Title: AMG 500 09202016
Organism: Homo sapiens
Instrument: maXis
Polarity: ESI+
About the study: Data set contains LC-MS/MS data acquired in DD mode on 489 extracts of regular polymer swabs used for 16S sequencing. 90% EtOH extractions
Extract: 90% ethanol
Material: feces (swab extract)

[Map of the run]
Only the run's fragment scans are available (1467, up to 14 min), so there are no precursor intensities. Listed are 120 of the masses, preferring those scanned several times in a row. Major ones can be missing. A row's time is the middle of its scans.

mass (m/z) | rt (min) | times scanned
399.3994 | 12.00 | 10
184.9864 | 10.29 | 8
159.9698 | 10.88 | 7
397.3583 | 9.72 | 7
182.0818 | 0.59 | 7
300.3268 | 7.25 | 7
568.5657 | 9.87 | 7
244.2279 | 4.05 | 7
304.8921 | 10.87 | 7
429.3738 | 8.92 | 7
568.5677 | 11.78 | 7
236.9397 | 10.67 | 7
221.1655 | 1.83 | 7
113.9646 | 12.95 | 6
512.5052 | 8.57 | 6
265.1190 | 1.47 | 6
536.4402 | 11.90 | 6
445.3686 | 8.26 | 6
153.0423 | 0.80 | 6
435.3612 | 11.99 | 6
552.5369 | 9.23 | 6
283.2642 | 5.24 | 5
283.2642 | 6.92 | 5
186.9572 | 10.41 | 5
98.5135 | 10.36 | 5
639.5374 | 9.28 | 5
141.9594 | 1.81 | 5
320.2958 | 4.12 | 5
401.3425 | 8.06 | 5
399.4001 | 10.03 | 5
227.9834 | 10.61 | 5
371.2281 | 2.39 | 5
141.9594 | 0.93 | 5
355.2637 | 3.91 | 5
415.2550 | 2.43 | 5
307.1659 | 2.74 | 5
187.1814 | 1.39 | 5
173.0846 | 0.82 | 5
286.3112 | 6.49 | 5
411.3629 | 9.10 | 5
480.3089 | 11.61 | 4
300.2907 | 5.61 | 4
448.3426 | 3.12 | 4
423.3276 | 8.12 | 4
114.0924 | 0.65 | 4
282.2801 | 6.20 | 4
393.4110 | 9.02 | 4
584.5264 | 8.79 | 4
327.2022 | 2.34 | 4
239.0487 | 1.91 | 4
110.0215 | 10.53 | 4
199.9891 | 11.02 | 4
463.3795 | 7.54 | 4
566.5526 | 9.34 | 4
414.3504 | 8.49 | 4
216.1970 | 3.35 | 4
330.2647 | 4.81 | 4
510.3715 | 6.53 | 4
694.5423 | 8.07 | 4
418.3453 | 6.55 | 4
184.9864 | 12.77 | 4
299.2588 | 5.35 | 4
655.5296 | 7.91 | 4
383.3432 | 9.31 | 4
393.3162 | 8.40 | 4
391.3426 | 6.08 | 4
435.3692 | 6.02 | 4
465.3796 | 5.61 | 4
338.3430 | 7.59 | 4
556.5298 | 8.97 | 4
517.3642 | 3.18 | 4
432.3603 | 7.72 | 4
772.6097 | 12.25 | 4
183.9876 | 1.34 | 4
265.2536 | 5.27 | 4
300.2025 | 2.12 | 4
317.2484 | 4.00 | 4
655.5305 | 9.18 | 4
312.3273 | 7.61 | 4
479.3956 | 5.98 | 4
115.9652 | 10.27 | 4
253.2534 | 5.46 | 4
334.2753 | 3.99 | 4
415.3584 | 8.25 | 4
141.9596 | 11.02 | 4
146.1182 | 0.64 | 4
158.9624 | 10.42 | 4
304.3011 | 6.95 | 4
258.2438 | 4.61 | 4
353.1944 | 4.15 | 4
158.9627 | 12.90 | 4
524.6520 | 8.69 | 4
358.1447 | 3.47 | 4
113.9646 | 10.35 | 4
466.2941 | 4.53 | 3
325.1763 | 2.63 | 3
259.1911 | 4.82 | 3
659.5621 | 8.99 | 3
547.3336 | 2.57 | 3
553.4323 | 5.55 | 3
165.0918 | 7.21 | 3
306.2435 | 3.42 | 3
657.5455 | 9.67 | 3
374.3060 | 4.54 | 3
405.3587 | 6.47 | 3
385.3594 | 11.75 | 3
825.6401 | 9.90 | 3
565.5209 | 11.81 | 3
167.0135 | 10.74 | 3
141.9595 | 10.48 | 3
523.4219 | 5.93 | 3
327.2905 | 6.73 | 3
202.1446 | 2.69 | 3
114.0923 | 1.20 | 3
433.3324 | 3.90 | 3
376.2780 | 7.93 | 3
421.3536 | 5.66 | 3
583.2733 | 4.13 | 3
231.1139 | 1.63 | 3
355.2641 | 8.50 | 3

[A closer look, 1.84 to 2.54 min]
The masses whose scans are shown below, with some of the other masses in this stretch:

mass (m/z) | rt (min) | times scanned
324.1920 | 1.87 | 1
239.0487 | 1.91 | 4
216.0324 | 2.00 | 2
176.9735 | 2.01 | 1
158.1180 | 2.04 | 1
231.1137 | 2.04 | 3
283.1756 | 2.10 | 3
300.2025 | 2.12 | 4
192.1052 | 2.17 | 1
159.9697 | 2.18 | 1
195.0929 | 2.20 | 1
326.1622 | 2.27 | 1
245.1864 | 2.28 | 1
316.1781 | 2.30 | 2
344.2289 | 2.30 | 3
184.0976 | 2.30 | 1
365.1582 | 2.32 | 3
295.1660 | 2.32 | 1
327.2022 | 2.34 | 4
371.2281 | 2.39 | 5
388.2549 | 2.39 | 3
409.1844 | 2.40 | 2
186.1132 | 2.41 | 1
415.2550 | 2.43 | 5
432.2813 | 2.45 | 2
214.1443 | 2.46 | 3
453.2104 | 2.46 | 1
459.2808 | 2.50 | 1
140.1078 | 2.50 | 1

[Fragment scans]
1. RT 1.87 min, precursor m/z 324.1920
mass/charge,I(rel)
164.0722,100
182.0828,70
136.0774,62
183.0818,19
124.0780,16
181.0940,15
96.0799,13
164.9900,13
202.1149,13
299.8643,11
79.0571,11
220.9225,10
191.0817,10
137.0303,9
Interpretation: Ion formula probably C16H26N3O4+. (p = 0.62).
Peak formulas, by exact mass:
136.0774: C8H10NO+
164.0722: C9H10NO2+
182.0828: C9H12NO3+
183.0818: C13H11O+
191.0817: C10H11N2O2+

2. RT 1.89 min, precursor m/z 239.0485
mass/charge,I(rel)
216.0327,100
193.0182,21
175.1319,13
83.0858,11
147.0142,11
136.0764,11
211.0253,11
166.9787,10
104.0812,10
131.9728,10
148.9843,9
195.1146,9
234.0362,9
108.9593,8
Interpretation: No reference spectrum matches. Formula: undetermined.

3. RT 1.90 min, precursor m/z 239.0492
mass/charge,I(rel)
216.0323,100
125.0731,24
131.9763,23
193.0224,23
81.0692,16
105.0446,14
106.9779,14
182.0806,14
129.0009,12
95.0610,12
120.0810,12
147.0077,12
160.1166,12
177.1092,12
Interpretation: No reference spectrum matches. Formula: undetermined. Small ions: 120.0810 C8H10N+, 105.0446 C6H5N2+, 95.0610 C5H7N2+.

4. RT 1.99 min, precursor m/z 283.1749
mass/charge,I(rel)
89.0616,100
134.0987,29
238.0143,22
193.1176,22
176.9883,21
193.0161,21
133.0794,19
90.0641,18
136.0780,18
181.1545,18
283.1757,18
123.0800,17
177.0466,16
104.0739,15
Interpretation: Ion formula probably C12H27O7+. This scan alone may not settle the call. Much of the strong signal is not assigned to this ion.

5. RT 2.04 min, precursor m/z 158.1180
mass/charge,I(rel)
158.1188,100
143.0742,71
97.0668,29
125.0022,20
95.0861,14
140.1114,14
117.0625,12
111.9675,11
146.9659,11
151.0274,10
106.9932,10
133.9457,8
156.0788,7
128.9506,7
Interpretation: Ion formula probably C8H16NO2+.

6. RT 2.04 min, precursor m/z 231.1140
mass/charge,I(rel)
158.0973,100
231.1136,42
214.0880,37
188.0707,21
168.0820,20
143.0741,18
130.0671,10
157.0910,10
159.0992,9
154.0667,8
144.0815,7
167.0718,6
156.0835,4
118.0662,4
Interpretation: Tetrahydroharman-3-carboxylic acid, C13H14N2O2, [M+H]+, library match (level 2). SMILES CC1NC(C(=O)O)Cc2c1[nH]c1ccccc21.
Peak formulas, by exact mass:
118.0662: C8H8N+
143.0741: C10H9N+•
144.0815: C10H10N+ (C3H5NO2 lost)
154.0667: C11H8N+ (C2H7NO2 lost)
158.0973: C11H12N+ (C2H3NO2 lost)
168.0820: C12H10N+ (CH5NO2 lost)
188.0707: C11H10NO2+ (C2H5N lost)
214.0880: C13H12NO2+ (NH3 lost)
231.1136: C13H15N2O2+ (precursor)

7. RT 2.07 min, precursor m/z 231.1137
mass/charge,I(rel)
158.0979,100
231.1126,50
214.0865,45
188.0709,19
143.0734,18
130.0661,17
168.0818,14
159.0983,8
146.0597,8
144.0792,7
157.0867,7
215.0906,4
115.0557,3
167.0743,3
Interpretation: [M+H]+, C13H14N2O2, CC1NC(C(=O)O)Cc2c1[nH]c1ccccc21, Tetrahydroharman-3-carboxylic acid [level 2]. Compound class: Alkaloids and derivatives / Harmala alkaloids.
Peak formulas, by exact mass:
130.0661: C9H8N+ indolylmethyl (quinolinium)
143.0734: C10H9N+•
158.0979: C11H12N+ (C2H3NO2 lost)
168.0818: C12H10N+ (CH5NO2 lost)
188.0709: C11H10NO2+ (C2H5N lost)
214.0865: C13H12NO2+ (NH3 lost)
231.1126: C13H15N2O2+ (precursor)

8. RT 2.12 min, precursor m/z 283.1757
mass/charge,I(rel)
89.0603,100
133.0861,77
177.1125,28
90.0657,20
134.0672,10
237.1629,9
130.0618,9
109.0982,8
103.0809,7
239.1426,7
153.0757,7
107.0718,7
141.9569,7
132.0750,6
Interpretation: [M+H]+ of C12H26O7; best candidate, uncertain: Hexaethylene glycol, OCCOCCOCCOCCOCCOCCO. (p = 0.58). Class: Organooxygen compounds.
Peak formulas, by exact mass:
89.0603: C4H9O2+
107.0718: C4H11O3+
133.0861: C6H13O3+
153.0757: C5H13O5+
177.1125: C8H17O4+
Chance of each structure for C12H26O7 [M+H]+:
Hexaethylene glycol, OCCOCCOCCOCCOCCOCCO: 0.58
COC(COCCOCCOCCOCCO)OC: 0.03
not listed: 0.39

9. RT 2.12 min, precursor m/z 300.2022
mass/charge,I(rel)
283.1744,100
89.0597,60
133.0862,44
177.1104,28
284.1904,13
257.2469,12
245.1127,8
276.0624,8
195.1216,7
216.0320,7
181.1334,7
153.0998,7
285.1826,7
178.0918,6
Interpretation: Appears at about the same time as scan 8, and the two masses fit one molecule, C12H26O7, as [M+H]+ there and [M+NH4]+ here. That would make the ion C12H30NO7+.

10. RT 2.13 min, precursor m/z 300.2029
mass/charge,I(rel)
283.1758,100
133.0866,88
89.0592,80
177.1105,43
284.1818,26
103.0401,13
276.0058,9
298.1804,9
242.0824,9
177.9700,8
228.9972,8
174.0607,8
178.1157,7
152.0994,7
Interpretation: Comes out with scan 8, and together they fit one molecule, C12H26O7, as [M+H]+ there and [M+NH4]+ here. [M+NH4]+ of C12H26O7; best candidate, uncertain: Hexaethylene glycol, OCCOCCOCCOCCOCCOCCO. (p = 0.58).
Peak formulas, by exact mass:
89.0592: C4H9O2+
103.0401: C4H7O3+
133.0866: C6H13O3+
283.1758: C12H27O7+ (NH3 lost)
Chance of each structure for C12H26O7 [M+NH4]+:
Hexaethylene glycol, OCCOCCOCCOCCOCCOCCO: 0.58
not listed: 0.42

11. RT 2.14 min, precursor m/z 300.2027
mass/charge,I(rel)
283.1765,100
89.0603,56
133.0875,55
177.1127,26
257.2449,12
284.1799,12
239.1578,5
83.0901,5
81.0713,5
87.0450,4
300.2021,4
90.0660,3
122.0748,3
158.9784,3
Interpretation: Appears at about the same time as scan 8, and together they fit one molecule, C12H26O7, as [M+H]+ there and [M+NH4]+ here. [M+NH4]+ of C12H26O7; best candidate, uncertain: Hexaethylene glycol, OCCOCCOCCOCCOCCOCCO. (p = 0.58).
Peak formulas, by exact mass:
81.0713: C6H9+
87.0450: C4H7O2+
89.0603: C4H9O2+
133.0875: C6H13O3+
283.1765: C12H27O7+ (NH3 lost)
300.2021: C12H30NO7+ (precursor)
Chance of each structure for C12H26O7 [M+NH4]+:
Hexaethylene glycol, OCCOCCOCCOCCOCCOCCO: 0.58
not listed: 0.42

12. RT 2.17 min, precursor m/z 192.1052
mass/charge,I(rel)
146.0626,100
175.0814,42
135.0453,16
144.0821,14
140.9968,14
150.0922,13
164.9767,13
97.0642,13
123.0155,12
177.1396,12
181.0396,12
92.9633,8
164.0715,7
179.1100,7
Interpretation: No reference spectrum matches. Formula: undetermined. Mass differences fit C2H6O to 146.0626.

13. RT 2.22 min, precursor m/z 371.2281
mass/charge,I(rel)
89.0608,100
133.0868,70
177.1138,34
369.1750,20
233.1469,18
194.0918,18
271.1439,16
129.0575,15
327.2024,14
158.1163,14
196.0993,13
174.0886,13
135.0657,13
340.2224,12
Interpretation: Ion formula probably C16H35O9+.

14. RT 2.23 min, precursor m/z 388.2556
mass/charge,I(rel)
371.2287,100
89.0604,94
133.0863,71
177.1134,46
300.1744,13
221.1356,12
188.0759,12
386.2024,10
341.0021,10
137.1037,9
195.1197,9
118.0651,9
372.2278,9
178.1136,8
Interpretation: [M+NH4]+ of C16H34O9, probably Octaethylene glycol, OCCOCCOCCOCCOCCOCCOCCOCCO. (p = 0.83).
Peak formulas, by exact mass:
89.0604: C4H9O2+
133.0863: C6H13O3+
177.1134: C8H17O4+
371.2287: C16H35O9+ (NH3 lost)
Chance of each structure for C16H34O9 [M+NH4]+:
Octaethylene glycol, OCCOCCOCCOCCOCCOCCOCCOCCO: 0.83
not listed: 0.17

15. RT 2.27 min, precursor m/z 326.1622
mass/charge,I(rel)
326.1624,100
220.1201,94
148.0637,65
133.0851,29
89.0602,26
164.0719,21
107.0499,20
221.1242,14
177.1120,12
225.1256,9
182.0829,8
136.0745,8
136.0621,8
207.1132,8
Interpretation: Ion formula probably C17H20N5O2+. (p = 0.54).
Peak formulas, by exact mass:
107.0499: C7H7O+
136.0621: C5H6N5+
148.0637: C8H8N2O+•
164.0719: C9H10NO2+
207.1132: C11H15N2O2+
220.1201: C10H14N5O+
326.1624: C17H20N5O2+ (precursor)

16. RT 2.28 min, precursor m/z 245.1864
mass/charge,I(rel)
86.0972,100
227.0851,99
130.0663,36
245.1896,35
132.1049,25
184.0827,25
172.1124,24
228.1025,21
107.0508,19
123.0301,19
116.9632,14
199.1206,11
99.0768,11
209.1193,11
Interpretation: Ion formula probably C12H25N2O3+. This scan alone may not settle the call.

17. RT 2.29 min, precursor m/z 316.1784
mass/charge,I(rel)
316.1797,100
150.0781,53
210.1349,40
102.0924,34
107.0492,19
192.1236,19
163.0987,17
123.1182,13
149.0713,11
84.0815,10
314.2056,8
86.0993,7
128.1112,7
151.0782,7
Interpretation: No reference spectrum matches. Formula: undetermined. Small ions: 123.1182 C9H15+, 102.0924 C5H12NO+, 84.0815 C5H10N+. Commonly read as 84.0815 (lysine or pipecolate immonium), though other structures fit.

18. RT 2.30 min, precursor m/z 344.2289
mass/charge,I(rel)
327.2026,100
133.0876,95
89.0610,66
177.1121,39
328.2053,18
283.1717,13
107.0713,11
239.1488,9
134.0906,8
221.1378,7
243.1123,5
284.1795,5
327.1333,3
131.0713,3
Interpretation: [M+NH4]+ of C14H30O8; best candidate, uncertain: heptaethylene glycol, OCCOCCOCCOCCOCCOCCOCCO. This scan alone may not settle the call. (p = 0.54).
Peak formulas, by exact mass:
89.0610: C4H9O2+
107.0713: C4H11O3+
133.0876: C6H13O3+
327.2026: C14H31O8+ (NH3 lost)
Chance of each structure for C14H30O8 [M+NH4]+:
heptaethylene glycol, OCCOCCOCCOCCOCCOCCOCCO: 0.54
not listed: 0.46

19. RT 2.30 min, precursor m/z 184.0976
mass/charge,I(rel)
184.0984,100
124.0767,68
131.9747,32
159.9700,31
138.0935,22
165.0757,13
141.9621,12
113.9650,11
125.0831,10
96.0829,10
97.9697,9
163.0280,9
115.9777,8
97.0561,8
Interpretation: Composition C9H14NO3+; not identified further.

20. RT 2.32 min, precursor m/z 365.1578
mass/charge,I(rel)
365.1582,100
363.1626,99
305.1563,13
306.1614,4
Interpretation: Comes out with scan 18, and together they fit one molecule, C14H30O8, as [M+NH4]+ there and [M+K]+ here. So this ion is probably C14H30KO8+.

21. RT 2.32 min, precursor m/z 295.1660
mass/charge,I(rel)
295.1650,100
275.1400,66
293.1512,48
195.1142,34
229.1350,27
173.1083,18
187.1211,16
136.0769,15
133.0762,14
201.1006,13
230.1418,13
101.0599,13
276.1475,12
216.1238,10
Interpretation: Ion formula probably C15H23N2O4+. (p = 0.57).
Peak formulas, by exact mass:
101.0599: C5H9O2+
133.0762: C8H9N2+
136.0769: C8H10NO+
173.1083: C11H13N2+
195.1142: C10H15N2O2+
216.1238: C10H18NO4+ (C5H5N lost)
229.1350: C14H17N2O+
230.1418: C14H18N2O+•
276.1475: C15H20N2O3+•
295.1650: C15H23N2O4+ (precursor)

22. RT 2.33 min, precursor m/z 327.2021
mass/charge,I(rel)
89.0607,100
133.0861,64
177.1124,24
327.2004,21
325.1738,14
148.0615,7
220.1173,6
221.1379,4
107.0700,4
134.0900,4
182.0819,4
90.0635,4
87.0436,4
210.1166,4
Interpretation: Elutes with scan 18, and the two masses fit one molecule, C14H30O8, as [M+NH4]+ there and [M+H]+ here. [M+H]+ of C14H30O8; best candidate, uncertain: heptaethylene glycol, OCCOCCOCCOCCOCCOCCOCCO. This scan alone may not settle the call. (p = 0.61).
Peak formulas, by exact mass:
89.0607: C4H9O2+
107.0700: C4H11O3+
133.0861: C6H13O3+
177.1124: C8H17O4+
327.2004: C14H31O8+ (precursor)
Chance of each structure for C14H30O8 [M+H]+:
heptaethylene glycol, OCCOCCOCCOCCOCCOCCOCCO: 0.61
not listed: 0.39

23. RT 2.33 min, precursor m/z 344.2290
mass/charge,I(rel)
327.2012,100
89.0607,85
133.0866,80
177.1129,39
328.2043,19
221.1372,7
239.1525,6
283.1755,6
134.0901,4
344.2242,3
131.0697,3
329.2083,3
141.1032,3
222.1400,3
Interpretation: Ion formula probably C14H34NO8+. This scan alone may not settle the call. (p = 0.87).
Peak formulas, by exact mass:
89.0607: C4H9O2+
133.0866: C6H13O3+
177.1129: C8H17O4+
283.1755: C12H27O7+ (C2H7NO lost)

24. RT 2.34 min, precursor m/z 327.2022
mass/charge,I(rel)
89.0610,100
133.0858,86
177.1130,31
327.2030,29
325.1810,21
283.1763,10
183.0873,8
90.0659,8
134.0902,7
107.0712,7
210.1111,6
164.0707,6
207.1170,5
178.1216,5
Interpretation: Appears at about the same time as scan 18, and together they fit one molecule, C14H30O8, as [M+NH4]+ there and [M+H]+ here. heptaethylene glycol, OCCOCCOCCOCCOCCOCCOCCO or a close isomer (C14H30O8, [M+H]+). (p = 0.94). Class: Organooxygen compounds.
Peak formulas, by exact mass:
89.0610: C4H9O2+
107.0712: C4H11O3+
133.0858: C6H13O3+
177.1130: C8H17O4+
183.0873: C6H15O6+
283.1763: C12H27O7+ (C2H4O lost)
327.2030: C14H31O8+ (precursor)
Chance of each structure for C14H30O8 [M+H]+:
heptaethylene glycol, OCCOCCOCCOCCOCCOCCOCCO: 0.46
not listed: 0.54

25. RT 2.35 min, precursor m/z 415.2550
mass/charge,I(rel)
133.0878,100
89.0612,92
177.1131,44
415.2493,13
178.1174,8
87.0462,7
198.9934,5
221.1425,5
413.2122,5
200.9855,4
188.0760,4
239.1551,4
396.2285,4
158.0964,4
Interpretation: Composition C18H39O10+; not identified further. This scan alone may not settle the call. (p = 0.98).
Peak formulas, by exact mass:
89.0612: C4H9O2+
177.1131: C8H17O4+

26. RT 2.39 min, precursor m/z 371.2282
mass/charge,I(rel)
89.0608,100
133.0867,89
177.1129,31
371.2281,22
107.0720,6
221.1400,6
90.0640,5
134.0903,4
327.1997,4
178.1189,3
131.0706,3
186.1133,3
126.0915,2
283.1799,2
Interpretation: Elutes with scan 14, and together they fit one molecule, C16H34O9, as [M+NH4]+ there and [M+H]+ here. That would make the ion C16H35O9+.
Peak formulas, by exact mass:
89.0608: C4H9O2+
133.0867: C6H13O3+
177.1129: C8H17O4+
221.1400: C10H21O5+
371.2281: C16H35O9+ (precursor)

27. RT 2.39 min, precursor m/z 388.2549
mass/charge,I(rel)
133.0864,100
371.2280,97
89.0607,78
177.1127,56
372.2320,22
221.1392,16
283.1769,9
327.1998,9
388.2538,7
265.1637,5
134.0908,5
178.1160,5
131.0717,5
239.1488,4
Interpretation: C16H34O9, seen as [M+NH4]+; assigned to Octaethylene glycol, OCCOCCOCCOCCOCCOCCOCCOCCO. (p = 0.90). Class: Organooxygen compounds.
Peak formulas, by exact mass:
89.0607: C4H9O2+
131.0717: C6H11O3+
133.0864: C6H13O3+
177.1127: C8H17O4+
283.1769: C12H27O7+
371.2280: C16H35O9+ (NH3 lost)
388.2538: C16H38NO9+ (precursor)
Chance of each structure for C16H34O9 [M+NH4]+:
Octaethylene glycol, OCCOCCOCCOCCOCCOCCOCCOCCO: 0.90
not listed: 0.10

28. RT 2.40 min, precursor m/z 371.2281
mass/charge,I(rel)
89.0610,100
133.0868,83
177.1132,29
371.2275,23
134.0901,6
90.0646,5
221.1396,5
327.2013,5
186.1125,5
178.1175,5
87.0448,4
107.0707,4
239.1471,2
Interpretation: Appears at about the same time as scan 14, and the two masses fit one molecule, C16H34O9, as [M+NH4]+ there and [M+H]+ here. C16H34O9, seen as [M+H]+; assigned to Octaethylene glycol, OCCOCCOCCOCCOCCOCCOCCOCCO. (p = 0.91).
Peak formulas, by exact mass:
87.0448: C4H7O2+
89.0610: C4H9O2+
107.0707: C4H11O3+
133.0868: C6H13O3+
177.1132: C8H17O4+
221.1396: C10H21O5+
371.2275: C16H35O9+ (precursor)
Chance of each structure for C16H34O9 [M+H]+:
Octaethylene glycol, OCCOCCOCCOCCOCCOCCOCCOCCO: 0.91
not listed: 0.09

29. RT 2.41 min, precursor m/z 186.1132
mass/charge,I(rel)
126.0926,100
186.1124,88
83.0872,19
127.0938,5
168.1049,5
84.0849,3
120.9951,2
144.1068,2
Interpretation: Ion formula probably C9H16NO3+. This ion alone may not settle the call. (p = 0.50)

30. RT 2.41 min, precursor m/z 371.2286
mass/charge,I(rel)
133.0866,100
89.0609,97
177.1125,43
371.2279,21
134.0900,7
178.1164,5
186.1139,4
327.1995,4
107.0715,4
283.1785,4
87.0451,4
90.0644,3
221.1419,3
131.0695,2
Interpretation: Appears at about the same time as scan 14, and together they fit one molecule, C16H34O9, as [M+NH4]+ there and [M+H]+ here. The ion is then C16H35O9+.
Peak formulas, by exact mass:
89.0609: C4H9O2+
107.0715: C4H11O3+
133.0866: C6H13O3+
177.1125: C8H17O4+
371.2279: C16H35O9+ (precursor)

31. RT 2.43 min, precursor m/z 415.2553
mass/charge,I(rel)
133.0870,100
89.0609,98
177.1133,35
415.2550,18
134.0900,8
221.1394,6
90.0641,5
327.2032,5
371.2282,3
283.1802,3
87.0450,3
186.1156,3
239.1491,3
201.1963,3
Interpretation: [M+H]+ of Nonaethylene glycol (C18H38O10); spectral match. OCCOCCOCCOCCOCCOCCOCCOCCOCCO.
Peak formulas, by exact mass:
87.0450: C4H7O2+
89.0609: C4H9O2+
133.0870: C6H13O3+
177.1133: C8H17O4+
221.1394: C10H21O5+
239.1491: C10H23O6+
327.2032: C14H31O8+ (C4H8O2 lost)
371.2282: C16H35O9+ (C2H4O lost)
415.2550: C18H39O10+ (precursor)

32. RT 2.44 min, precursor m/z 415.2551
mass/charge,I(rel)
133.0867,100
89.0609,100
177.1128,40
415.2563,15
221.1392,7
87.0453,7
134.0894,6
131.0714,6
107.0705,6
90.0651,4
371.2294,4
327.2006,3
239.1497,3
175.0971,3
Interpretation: Putatively Nonaethylene glycol (C18H38O10, [M+H]+): OCCOCCOCCOCCOCCOCCOCCOCCOCCO. (Organooxygen compounds).
Peak formulas, by exact mass:
87.0453: C4H7O2+
89.0609: C4H9O2+
107.0705: C4H11O3+
131.0714: C6H11O3+
133.0867: C6H13O3+
175.0971: C8H15O4+
177.1128: C8H17O4+
221.1392: C10H21O5+
239.1497: C10H23O6+
371.2294: C16H35O9+ (C2H4O lost)
415.2563: C18H39O10+ (precursor)

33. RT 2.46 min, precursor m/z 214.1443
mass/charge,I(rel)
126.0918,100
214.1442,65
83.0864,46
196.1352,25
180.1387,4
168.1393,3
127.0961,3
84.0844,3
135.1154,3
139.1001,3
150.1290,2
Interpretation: Composition C11H20NO3+; not identified further. (p = 1.00).
Peak formulas, by exact mass:
83.0864: C6H11+
126.0918: C7H12NO+ (C4H8O2 lost)
196.1352: C11H18NO2+ (H2O lost)
214.1442: C11H20NO3+ (precursor)

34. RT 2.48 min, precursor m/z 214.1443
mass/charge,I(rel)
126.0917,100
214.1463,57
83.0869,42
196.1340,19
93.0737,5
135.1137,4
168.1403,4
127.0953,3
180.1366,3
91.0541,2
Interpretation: Composition C11H20NO3+; not identified further. (p = 1.00).
Peak formulas, by exact mass:
83.0869: C6H11+
126.0917: C7H12NO+ (C4H8O2 lost)
196.1340: C11H18NO2+ (H2O lost)
214.1463: C11H20NO3+ (precursor)

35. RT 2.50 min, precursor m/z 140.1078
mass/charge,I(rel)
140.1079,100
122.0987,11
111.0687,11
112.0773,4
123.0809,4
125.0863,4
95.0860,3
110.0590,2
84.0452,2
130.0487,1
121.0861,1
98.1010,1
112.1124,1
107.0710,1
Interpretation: Ion formula probably C8H14NO+. The call may need more than this one scan. (p = 0.57).
Peak formulas, by exact mass:
84.0452: C4H6NO+ (C4H8 lost)
95.0860: C7H11+ (CH3NO lost)
112.0773: C6H10NO+ (C2H4 lost)
112.1124: C7H14N+ (CO lost)
123.0809: C8H11O+ (NH3 lost)
140.1079: C8H14NO+ (precursor)

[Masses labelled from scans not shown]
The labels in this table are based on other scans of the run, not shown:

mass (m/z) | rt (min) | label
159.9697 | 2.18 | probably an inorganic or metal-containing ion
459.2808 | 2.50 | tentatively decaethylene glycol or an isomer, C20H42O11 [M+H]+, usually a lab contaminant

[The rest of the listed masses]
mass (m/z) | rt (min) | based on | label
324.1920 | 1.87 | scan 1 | tentatively C16H26N3O4+
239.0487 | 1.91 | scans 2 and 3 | unknown
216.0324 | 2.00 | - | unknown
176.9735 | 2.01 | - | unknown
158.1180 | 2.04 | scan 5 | tentatively C8H16NO2+
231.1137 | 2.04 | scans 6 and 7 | putatively Tetrahydroharman-3-carboxylic acid, C13H14N2O2 [M+H]+
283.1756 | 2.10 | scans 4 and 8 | tentatively Hexaethylene glycol, C12H26O7 [M+H]+, usually a lab contaminant
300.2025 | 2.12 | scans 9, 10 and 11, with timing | probably [M+NH4]+ of the molecule that gives 283.1756 (tentatively Hexaethylene glycol), usually a lab contaminant
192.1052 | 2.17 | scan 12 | unknown
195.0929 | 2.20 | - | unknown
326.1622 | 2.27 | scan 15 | tentatively C17H20N5O2+
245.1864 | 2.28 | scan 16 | tentatively C12H25N2O3+
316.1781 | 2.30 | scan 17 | unknown
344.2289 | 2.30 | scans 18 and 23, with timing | probably [M+NH4]+ of the molecule that gives 327.2022 (heptaethylene glycol or an isomer), usually a lab contaminant
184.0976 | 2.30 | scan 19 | probably C9H14NO3+
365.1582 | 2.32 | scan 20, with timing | probably [M+K]+ of the molecule that gives 327.2022 (heptaethylene glycol or an isomer), usually a lab contaminant
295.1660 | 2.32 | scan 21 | tentatively C15H23N2O4+
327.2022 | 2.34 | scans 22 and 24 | heptaethylene glycol or an isomer, C14H30O8 [M+H]+, usually a lab contaminant
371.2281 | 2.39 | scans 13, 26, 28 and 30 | Octaethylene glycol, C16H34O9 [M+H]+, usually a lab contaminant
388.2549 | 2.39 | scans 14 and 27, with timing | probably [M+NH4]+ of the molecule that gives 371.2281 (Octaethylene glycol), usually a lab contaminant
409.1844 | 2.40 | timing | probably [M+K]+ of the molecule that gives 371.2281 (Octaethylene glycol), usually a lab contaminant
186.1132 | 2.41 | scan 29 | tentatively C9H16NO3+
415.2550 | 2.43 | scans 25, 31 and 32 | putatively Nonaethylene glycol, C18H38O10 [M+H]+, usually a lab contaminant
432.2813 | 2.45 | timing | probably [M+NH4]+ of the molecule that gives 415.2550 (putatively Nonaethylene glycol), usually a lab contaminant
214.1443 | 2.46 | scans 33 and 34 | C11H20NO3+
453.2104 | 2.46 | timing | probably [M+K]+ of the molecule that gives 415.2550 (putatively Nonaethylene glycol), usually a lab contaminant
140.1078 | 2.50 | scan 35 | tentatively C8H14NO+

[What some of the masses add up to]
- At 2.10 min, 2 masses probably come from one molecule, tentatively Hexaethylene glycol (C12H26O7), usually a lab contaminant: 283.1756 [M+H]+ and 300.2025 [M+NH4]+.
- At 2.34 min, 3 masses probably come from one molecule, heptaethylene glycol or an isomer (C14H30O8), usually a lab contaminant: 327.2022 [M+H]+, 344.2289 [M+NH4]+ and 365.1582 [M+K]+.
- At 2.39 min, 3 masses probably come from one molecule, Octaethylene glycol (C16H34O9), usually a lab contaminant: 371.2281 [M+H]+, 388.2549 [M+NH4]+ and 409.1844 [M+K]+.
- At 2.43 min, 3 masses probably come from one molecule, putatively Nonaethylene glycol (C18H38O10), usually a lab contaminant: 415.2550 [M+H]+, 432.2813 [M+NH4]+ and 453.2104 [M+K]+.